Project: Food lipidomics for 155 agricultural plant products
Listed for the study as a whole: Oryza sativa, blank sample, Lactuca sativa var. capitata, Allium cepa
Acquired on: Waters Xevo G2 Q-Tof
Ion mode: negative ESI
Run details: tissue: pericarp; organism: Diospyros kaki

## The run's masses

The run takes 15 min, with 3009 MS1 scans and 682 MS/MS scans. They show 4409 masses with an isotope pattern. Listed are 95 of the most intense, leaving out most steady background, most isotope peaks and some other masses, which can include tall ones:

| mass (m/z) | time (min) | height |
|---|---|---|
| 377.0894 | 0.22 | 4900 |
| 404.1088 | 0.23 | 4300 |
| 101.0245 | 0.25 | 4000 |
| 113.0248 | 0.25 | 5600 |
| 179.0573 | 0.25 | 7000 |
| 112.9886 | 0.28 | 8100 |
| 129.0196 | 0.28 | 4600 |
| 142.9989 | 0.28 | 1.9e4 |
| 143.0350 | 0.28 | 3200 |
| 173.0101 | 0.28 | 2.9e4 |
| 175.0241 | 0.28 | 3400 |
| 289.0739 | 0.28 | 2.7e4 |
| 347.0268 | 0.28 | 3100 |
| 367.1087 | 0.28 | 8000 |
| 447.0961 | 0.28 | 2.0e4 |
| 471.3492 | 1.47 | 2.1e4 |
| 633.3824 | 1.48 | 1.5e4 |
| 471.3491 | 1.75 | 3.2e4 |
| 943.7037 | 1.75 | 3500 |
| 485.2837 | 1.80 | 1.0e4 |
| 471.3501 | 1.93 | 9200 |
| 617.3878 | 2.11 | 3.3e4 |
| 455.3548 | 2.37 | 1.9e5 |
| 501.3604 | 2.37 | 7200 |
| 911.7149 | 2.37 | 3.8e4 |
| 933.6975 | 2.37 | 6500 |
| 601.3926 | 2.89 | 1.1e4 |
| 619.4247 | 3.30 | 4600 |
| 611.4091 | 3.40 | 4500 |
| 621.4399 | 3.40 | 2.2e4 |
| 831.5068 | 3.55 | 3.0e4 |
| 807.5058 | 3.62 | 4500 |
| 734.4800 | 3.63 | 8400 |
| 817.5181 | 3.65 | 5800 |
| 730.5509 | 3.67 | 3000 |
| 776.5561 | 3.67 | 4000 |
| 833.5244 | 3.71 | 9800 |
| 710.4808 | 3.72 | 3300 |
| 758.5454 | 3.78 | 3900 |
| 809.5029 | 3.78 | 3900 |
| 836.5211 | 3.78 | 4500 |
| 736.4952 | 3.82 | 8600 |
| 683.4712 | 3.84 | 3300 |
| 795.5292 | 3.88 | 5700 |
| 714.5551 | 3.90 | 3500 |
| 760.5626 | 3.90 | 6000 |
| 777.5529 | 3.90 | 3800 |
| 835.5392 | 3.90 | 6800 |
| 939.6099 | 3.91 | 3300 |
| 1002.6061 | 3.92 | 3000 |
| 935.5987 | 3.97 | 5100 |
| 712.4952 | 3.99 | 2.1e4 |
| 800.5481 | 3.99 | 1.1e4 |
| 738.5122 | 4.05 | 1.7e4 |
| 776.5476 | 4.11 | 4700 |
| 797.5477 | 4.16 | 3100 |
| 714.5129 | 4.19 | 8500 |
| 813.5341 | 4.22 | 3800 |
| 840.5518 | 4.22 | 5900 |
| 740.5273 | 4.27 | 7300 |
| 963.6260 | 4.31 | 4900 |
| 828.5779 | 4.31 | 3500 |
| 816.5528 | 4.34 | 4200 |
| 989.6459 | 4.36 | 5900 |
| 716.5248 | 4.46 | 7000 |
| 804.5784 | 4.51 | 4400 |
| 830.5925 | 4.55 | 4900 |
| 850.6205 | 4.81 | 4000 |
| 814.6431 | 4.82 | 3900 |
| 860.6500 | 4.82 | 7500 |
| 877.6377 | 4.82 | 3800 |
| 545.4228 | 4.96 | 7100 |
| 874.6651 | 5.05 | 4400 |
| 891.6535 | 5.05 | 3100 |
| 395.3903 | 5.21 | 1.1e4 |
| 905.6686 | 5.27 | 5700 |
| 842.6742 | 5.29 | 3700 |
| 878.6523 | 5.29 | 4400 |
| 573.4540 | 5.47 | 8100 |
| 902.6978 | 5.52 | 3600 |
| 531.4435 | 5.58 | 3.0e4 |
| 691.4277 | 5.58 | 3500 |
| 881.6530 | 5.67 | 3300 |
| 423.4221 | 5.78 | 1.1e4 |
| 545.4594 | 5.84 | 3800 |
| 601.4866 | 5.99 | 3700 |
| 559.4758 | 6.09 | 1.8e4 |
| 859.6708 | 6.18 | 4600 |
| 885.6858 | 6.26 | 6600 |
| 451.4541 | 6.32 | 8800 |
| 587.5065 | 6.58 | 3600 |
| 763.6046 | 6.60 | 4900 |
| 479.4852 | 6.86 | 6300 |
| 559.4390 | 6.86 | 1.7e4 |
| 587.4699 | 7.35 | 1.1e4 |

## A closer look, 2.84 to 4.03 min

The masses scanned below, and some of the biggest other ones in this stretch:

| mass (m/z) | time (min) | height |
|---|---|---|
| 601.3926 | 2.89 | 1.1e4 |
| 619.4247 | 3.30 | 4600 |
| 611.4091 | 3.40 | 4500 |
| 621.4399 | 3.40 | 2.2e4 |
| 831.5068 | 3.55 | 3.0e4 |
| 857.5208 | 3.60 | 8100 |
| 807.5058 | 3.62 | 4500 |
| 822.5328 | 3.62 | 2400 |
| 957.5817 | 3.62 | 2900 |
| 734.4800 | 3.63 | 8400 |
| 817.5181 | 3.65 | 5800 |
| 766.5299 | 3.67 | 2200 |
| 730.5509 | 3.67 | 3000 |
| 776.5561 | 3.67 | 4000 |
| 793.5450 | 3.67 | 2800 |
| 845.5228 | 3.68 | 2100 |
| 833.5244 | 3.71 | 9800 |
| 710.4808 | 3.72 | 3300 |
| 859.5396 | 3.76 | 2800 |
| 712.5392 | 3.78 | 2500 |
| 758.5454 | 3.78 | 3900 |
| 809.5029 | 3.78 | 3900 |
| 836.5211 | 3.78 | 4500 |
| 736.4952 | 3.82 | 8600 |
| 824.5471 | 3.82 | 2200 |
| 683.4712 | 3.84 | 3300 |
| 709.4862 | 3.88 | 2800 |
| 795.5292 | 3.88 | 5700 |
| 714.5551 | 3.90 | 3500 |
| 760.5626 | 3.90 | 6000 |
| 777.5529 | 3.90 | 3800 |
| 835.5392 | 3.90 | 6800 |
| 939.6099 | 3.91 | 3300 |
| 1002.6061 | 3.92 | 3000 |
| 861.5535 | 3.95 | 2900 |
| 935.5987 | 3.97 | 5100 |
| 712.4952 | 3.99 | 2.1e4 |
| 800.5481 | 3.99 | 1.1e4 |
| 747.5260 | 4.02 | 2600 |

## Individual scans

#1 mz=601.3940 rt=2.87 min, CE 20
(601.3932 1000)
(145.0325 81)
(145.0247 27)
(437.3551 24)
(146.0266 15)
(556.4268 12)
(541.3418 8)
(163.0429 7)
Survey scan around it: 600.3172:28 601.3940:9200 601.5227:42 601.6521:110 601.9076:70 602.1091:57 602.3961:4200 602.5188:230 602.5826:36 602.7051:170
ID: Ion formula probably C39H53O5-. A better scan would help confirm this.

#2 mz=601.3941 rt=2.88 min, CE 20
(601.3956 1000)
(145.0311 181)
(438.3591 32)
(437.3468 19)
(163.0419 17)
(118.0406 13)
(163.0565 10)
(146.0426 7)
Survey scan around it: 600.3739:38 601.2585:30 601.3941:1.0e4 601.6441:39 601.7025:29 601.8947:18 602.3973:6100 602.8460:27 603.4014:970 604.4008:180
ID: Ion formula probably C39H53O5-. A better scan would help confirm this. Estimated probability 0.73.
Peak formulas, by exact mass:
  m/z 145.0311 C9H5O2-
  m/z 163.0419 C9H7O3-
  m/z 163.0565 C13H7-
  m/z 437.3468 C30H45O2-
  m/z 601.3956 C39H53O5- precursor

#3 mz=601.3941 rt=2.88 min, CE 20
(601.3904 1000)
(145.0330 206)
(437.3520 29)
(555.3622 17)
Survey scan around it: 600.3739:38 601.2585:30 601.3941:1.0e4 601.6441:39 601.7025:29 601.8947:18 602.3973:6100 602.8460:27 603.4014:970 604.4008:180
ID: Ion formula probably C39H53O5-. A better scan would help confirm this.

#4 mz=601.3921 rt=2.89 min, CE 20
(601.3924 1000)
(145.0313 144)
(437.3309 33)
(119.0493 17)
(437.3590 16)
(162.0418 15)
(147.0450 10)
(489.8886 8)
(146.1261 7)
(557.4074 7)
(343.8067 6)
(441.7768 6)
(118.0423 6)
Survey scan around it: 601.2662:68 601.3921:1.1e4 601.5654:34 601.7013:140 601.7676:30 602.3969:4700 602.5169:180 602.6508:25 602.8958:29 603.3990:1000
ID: Ion formula probably C39H53O5-. Estimated probability 0.55.
Peak formulas, by exact mass:
  m/z 119.0493 C8H7O-
  m/z 145.0313 C9H5O2-
  m/z 147.0450 C9H7O2-
  m/z 437.3309 C26H45O5-
  m/z 601.3924 C39H53O5- precursor

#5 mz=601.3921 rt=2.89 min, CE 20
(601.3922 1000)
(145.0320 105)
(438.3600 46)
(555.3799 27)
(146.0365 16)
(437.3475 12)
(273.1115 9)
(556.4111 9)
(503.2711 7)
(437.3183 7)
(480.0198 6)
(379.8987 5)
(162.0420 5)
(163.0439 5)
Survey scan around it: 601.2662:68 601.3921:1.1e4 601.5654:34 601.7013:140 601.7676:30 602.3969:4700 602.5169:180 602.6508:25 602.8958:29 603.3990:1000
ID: Ion formula probably C39H53O5-. A better scan would help confirm this.

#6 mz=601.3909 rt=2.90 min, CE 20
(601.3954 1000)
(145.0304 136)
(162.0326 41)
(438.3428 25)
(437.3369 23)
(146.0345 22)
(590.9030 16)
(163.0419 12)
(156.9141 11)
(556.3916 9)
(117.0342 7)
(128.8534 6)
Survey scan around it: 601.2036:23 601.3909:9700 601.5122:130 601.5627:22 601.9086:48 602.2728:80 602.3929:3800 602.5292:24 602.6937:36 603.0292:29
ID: Ion formula probably C39H53O5-. A better scan would help confirm this. Estimated probability 0.73.
Peak formulas, by exact mass:
  m/z 117.0342 C8H5O-
  m/z 145.0304 C9H5O2-
  m/z 163.0419 C9H7O3-
  m/z 601.3954 C39H53O5- precursor

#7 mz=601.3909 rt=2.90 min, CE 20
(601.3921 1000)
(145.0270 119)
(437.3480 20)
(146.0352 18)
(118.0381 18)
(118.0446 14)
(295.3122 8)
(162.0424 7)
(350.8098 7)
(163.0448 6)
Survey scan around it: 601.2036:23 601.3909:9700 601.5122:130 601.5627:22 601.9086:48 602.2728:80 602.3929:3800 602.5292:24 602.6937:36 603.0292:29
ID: Ion formula probably C39H53O5-. A better scan would help confirm this.

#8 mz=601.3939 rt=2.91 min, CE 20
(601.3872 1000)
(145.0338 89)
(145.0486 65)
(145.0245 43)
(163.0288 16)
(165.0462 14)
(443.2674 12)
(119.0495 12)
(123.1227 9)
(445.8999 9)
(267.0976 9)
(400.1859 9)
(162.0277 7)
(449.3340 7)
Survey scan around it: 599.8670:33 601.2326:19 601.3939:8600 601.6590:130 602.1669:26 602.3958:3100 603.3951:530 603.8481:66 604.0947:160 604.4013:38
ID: Ion formula probably C39H53O5-. A better scan would help confirm this.

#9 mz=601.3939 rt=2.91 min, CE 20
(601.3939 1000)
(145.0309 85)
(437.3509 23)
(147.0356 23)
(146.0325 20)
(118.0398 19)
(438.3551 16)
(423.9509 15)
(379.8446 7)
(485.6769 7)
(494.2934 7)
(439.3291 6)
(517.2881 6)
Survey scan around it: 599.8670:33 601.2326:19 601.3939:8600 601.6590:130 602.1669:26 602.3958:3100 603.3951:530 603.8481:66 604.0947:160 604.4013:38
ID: Ion formula probably C39H53O5-. A better scan would help confirm this. Estimated probability 0.73.
Peak formulas, by exact mass:
  m/z 145.0309 C9H5O2-
  m/z 601.3939 C39H53O5- precursor

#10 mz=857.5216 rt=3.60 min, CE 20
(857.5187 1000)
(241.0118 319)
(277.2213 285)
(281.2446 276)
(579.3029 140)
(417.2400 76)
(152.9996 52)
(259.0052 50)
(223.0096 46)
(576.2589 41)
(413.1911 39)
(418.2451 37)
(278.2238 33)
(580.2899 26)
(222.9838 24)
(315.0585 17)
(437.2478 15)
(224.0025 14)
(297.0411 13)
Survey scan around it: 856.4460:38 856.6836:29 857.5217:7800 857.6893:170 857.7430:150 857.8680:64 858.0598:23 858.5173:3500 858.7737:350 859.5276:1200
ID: C45H78O13P-; most likely C45H79O13P as [M-H]-. No structure assigned.

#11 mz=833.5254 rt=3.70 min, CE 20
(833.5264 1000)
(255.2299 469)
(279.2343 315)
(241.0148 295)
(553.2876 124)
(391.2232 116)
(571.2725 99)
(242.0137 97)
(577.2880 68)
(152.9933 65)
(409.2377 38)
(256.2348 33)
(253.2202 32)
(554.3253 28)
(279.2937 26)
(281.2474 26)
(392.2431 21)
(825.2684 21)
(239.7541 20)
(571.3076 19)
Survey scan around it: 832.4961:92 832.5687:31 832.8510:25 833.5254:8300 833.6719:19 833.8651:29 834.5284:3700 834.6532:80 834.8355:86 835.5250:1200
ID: Ion formula probably C43H78O13P-. A better scan would help confirm this.

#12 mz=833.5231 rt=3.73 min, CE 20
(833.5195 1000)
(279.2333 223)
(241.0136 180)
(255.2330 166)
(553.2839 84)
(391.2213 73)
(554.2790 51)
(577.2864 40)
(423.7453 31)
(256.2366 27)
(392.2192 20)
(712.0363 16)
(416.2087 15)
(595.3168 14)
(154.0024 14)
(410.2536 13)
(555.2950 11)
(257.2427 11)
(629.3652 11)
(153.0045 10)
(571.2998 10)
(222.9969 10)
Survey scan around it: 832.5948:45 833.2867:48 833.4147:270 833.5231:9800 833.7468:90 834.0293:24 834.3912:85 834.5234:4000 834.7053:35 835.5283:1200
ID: The ion is C43H78O13P-. Estimated probability 0.98. Class: Glycerophospholipids. A better scan would help confirm this.
Peak formulas, by exact mass:
  m/z 255.2330 C16H31O2-
  m/z 279.2333 C18H31O2-
  m/z 555.2950 C25H48O11P-
  m/z 571.2998 C29H48O9P-
  m/z 629.3652 C29H58O12P-
  m/z 833.5195 C43H78O13P- precursor

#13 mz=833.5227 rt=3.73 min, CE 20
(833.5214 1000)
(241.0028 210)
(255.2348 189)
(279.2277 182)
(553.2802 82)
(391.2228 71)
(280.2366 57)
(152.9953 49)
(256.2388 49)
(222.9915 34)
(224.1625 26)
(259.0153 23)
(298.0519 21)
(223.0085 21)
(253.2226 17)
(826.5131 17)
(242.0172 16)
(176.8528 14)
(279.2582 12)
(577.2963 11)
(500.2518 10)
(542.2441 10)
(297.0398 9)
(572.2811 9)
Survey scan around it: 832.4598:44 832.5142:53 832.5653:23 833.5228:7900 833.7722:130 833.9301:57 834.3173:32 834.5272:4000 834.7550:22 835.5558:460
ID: Ion formula probably C43H78O13P-. Estimated probability 0.88. Class: Glycerophospholipids.
Peak formulas, by exact mass:
  m/z 152.9953 C3H6O5P-
  m/z 223.0085 C6H7O9-
  m/z 255.2348 C16H31O2-
  m/z 259.0153 C13H8O4P-
  m/z 553.2802 C25H46O11P-
  m/z 577.2963 C24H50O13P-
  m/z 833.5214 C43H78O13P- precursor

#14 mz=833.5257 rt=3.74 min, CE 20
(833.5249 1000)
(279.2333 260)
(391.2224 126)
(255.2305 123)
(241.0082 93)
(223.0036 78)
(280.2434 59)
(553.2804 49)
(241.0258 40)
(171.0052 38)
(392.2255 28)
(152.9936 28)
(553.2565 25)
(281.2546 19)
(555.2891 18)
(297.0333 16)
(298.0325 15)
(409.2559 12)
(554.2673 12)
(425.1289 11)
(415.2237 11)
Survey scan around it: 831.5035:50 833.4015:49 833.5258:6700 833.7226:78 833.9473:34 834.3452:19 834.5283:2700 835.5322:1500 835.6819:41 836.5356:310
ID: C43H78O13P-; most likely C43H79O13P as [M-H]-. No structure assigned. Estimated probability 0.74. Class: Glycerophospholipids.
Peak formulas, by exact mass:
  m/z 171.0052 C3H8O6P-
  m/z 241.0258 C10H10O5P-
  m/z 255.2305 C16H31O2-
  m/z 279.2333 C18H31O2-
  m/z 553.2804 C25H46O11P-
  m/z 555.2891 C25H48O11P-
  m/z 833.5249 C43H78O13P- precursor

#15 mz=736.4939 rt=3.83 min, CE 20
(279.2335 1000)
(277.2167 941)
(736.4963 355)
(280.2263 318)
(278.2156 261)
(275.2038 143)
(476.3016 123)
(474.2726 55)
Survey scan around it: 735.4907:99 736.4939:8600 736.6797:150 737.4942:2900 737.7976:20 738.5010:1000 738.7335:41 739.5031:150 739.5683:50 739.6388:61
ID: C41H71NO8P-; most likely C41H72NO8P as [M-H]-. No structure assigned. Estimated probability 0.93. Class: Glycerophospholipids. A better scan would help confirm this.
Peak formulas, by exact mass:
  m/z 275.2038 C18H27O2-
  m/z 277.2167 C18H29O2-
  m/z 278.2156 C17H28NO2-
  m/z 279.2335 C18H31O2-
  m/z 280.2263 C17H30NO2-
  m/z 736.4963 C41H71NO8P- precursor

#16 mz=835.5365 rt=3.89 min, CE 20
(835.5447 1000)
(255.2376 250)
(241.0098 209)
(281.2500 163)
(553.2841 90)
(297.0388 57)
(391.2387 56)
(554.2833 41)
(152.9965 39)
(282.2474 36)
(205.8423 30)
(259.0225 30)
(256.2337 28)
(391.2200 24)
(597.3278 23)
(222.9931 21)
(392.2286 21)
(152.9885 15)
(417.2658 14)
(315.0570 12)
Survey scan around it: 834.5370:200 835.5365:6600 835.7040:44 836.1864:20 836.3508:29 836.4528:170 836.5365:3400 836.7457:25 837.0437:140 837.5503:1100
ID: The ion is C43H80O13P-. Estimated probability 1.00. Class: Glycerophospholipids.
Peak formulas, by exact mass:
  m/z 152.9965 C3H6O5P-
  m/z 241.0098 C6H10O8P-
  m/z 281.2500 C18H33O2-
  m/z 835.5447 C43H80O13P- precursor

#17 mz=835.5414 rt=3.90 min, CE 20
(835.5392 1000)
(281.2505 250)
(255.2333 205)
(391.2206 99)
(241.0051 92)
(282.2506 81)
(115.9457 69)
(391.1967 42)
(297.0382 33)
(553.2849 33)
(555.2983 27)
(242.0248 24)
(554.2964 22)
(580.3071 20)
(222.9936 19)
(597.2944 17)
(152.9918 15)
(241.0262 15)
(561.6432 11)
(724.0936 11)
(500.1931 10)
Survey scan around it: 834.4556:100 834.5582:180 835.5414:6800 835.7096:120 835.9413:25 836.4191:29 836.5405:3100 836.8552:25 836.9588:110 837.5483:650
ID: Lipid PI 34:1 (C43H81O13P, [M-H]-); chains and positions are not fixed. A better scan would help confirm this. Estimated probability 0.91.
Peak formulas, by exact mass:
  m/z 241.0262 C10H10O5P-
  m/z 255.2333 C16H31O2-
  m/z 281.2505 C18H33O2-
  m/z 391.1967 C18H31O9-
  m/z 835.5392 C43H80O13P- precursor

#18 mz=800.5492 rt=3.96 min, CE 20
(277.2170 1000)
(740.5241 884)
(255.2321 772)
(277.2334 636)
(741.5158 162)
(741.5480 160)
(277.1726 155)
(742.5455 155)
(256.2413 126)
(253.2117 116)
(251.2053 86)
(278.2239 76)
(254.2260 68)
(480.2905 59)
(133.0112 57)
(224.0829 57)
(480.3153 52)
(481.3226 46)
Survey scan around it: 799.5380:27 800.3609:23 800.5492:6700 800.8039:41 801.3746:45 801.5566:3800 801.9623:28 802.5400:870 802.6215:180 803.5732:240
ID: C43H79NO10P-; most likely C42H78NO8P as [M+HCOO]-. No structure assigned. Estimated probability 0.90. Class: Glycerophospholipids. A better scan would help confirm this.
Peak formulas, by exact mass:
  m/z 255.2321 C16H31O2-
  m/z 277.2170 C18H29O2-
  m/z 480.2905 C26H43NO5P-
  m/z 481.3226 C27H45O7-
  m/z 740.5241 C41H75NO8P- (loss of C2H4O2)
  m/z 741.5158 C41H74O9P- (loss of C2H5NO)

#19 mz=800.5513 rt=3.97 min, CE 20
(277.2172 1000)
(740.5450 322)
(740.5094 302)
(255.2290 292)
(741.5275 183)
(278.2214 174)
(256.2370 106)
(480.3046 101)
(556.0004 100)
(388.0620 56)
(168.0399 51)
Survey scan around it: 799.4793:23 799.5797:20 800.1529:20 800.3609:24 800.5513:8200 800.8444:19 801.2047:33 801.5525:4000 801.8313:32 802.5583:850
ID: The ion is C43H79NO10P-. A better scan would help confirm this.

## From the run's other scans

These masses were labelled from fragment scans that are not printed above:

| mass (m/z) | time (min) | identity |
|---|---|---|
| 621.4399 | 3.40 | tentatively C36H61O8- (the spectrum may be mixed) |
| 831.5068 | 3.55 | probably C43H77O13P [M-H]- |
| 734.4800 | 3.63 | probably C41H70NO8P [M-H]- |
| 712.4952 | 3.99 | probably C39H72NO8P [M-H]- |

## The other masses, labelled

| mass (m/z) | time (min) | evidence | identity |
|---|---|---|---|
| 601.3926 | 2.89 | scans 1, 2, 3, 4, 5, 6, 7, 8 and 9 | tentatively C39H53O5- |
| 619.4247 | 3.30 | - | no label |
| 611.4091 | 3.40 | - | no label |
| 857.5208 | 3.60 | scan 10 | probably C45H79O13P [M-H]- |
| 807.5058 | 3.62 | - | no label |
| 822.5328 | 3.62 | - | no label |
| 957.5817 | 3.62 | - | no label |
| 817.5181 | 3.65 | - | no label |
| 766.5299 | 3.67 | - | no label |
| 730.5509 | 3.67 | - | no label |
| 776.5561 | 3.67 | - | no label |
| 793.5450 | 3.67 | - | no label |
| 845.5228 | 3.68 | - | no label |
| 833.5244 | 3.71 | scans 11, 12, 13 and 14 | probably C43H79O13P [M-H]- |
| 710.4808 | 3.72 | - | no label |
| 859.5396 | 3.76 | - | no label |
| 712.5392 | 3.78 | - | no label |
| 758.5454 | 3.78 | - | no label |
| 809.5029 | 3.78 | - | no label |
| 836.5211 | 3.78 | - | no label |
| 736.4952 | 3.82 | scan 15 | probably C41H72NO8P [M-H]- |
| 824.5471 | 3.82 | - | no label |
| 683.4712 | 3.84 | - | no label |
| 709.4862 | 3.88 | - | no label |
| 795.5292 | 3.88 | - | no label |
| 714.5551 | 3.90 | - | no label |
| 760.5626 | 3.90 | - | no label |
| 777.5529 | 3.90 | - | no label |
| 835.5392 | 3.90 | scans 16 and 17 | likely PI 34:1, C43H81O13P [M-H]- |
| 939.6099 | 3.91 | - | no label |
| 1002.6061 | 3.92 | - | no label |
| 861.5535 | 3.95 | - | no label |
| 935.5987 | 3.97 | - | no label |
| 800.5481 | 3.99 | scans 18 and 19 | probably C42H78NO8P [M+HCOO]- |
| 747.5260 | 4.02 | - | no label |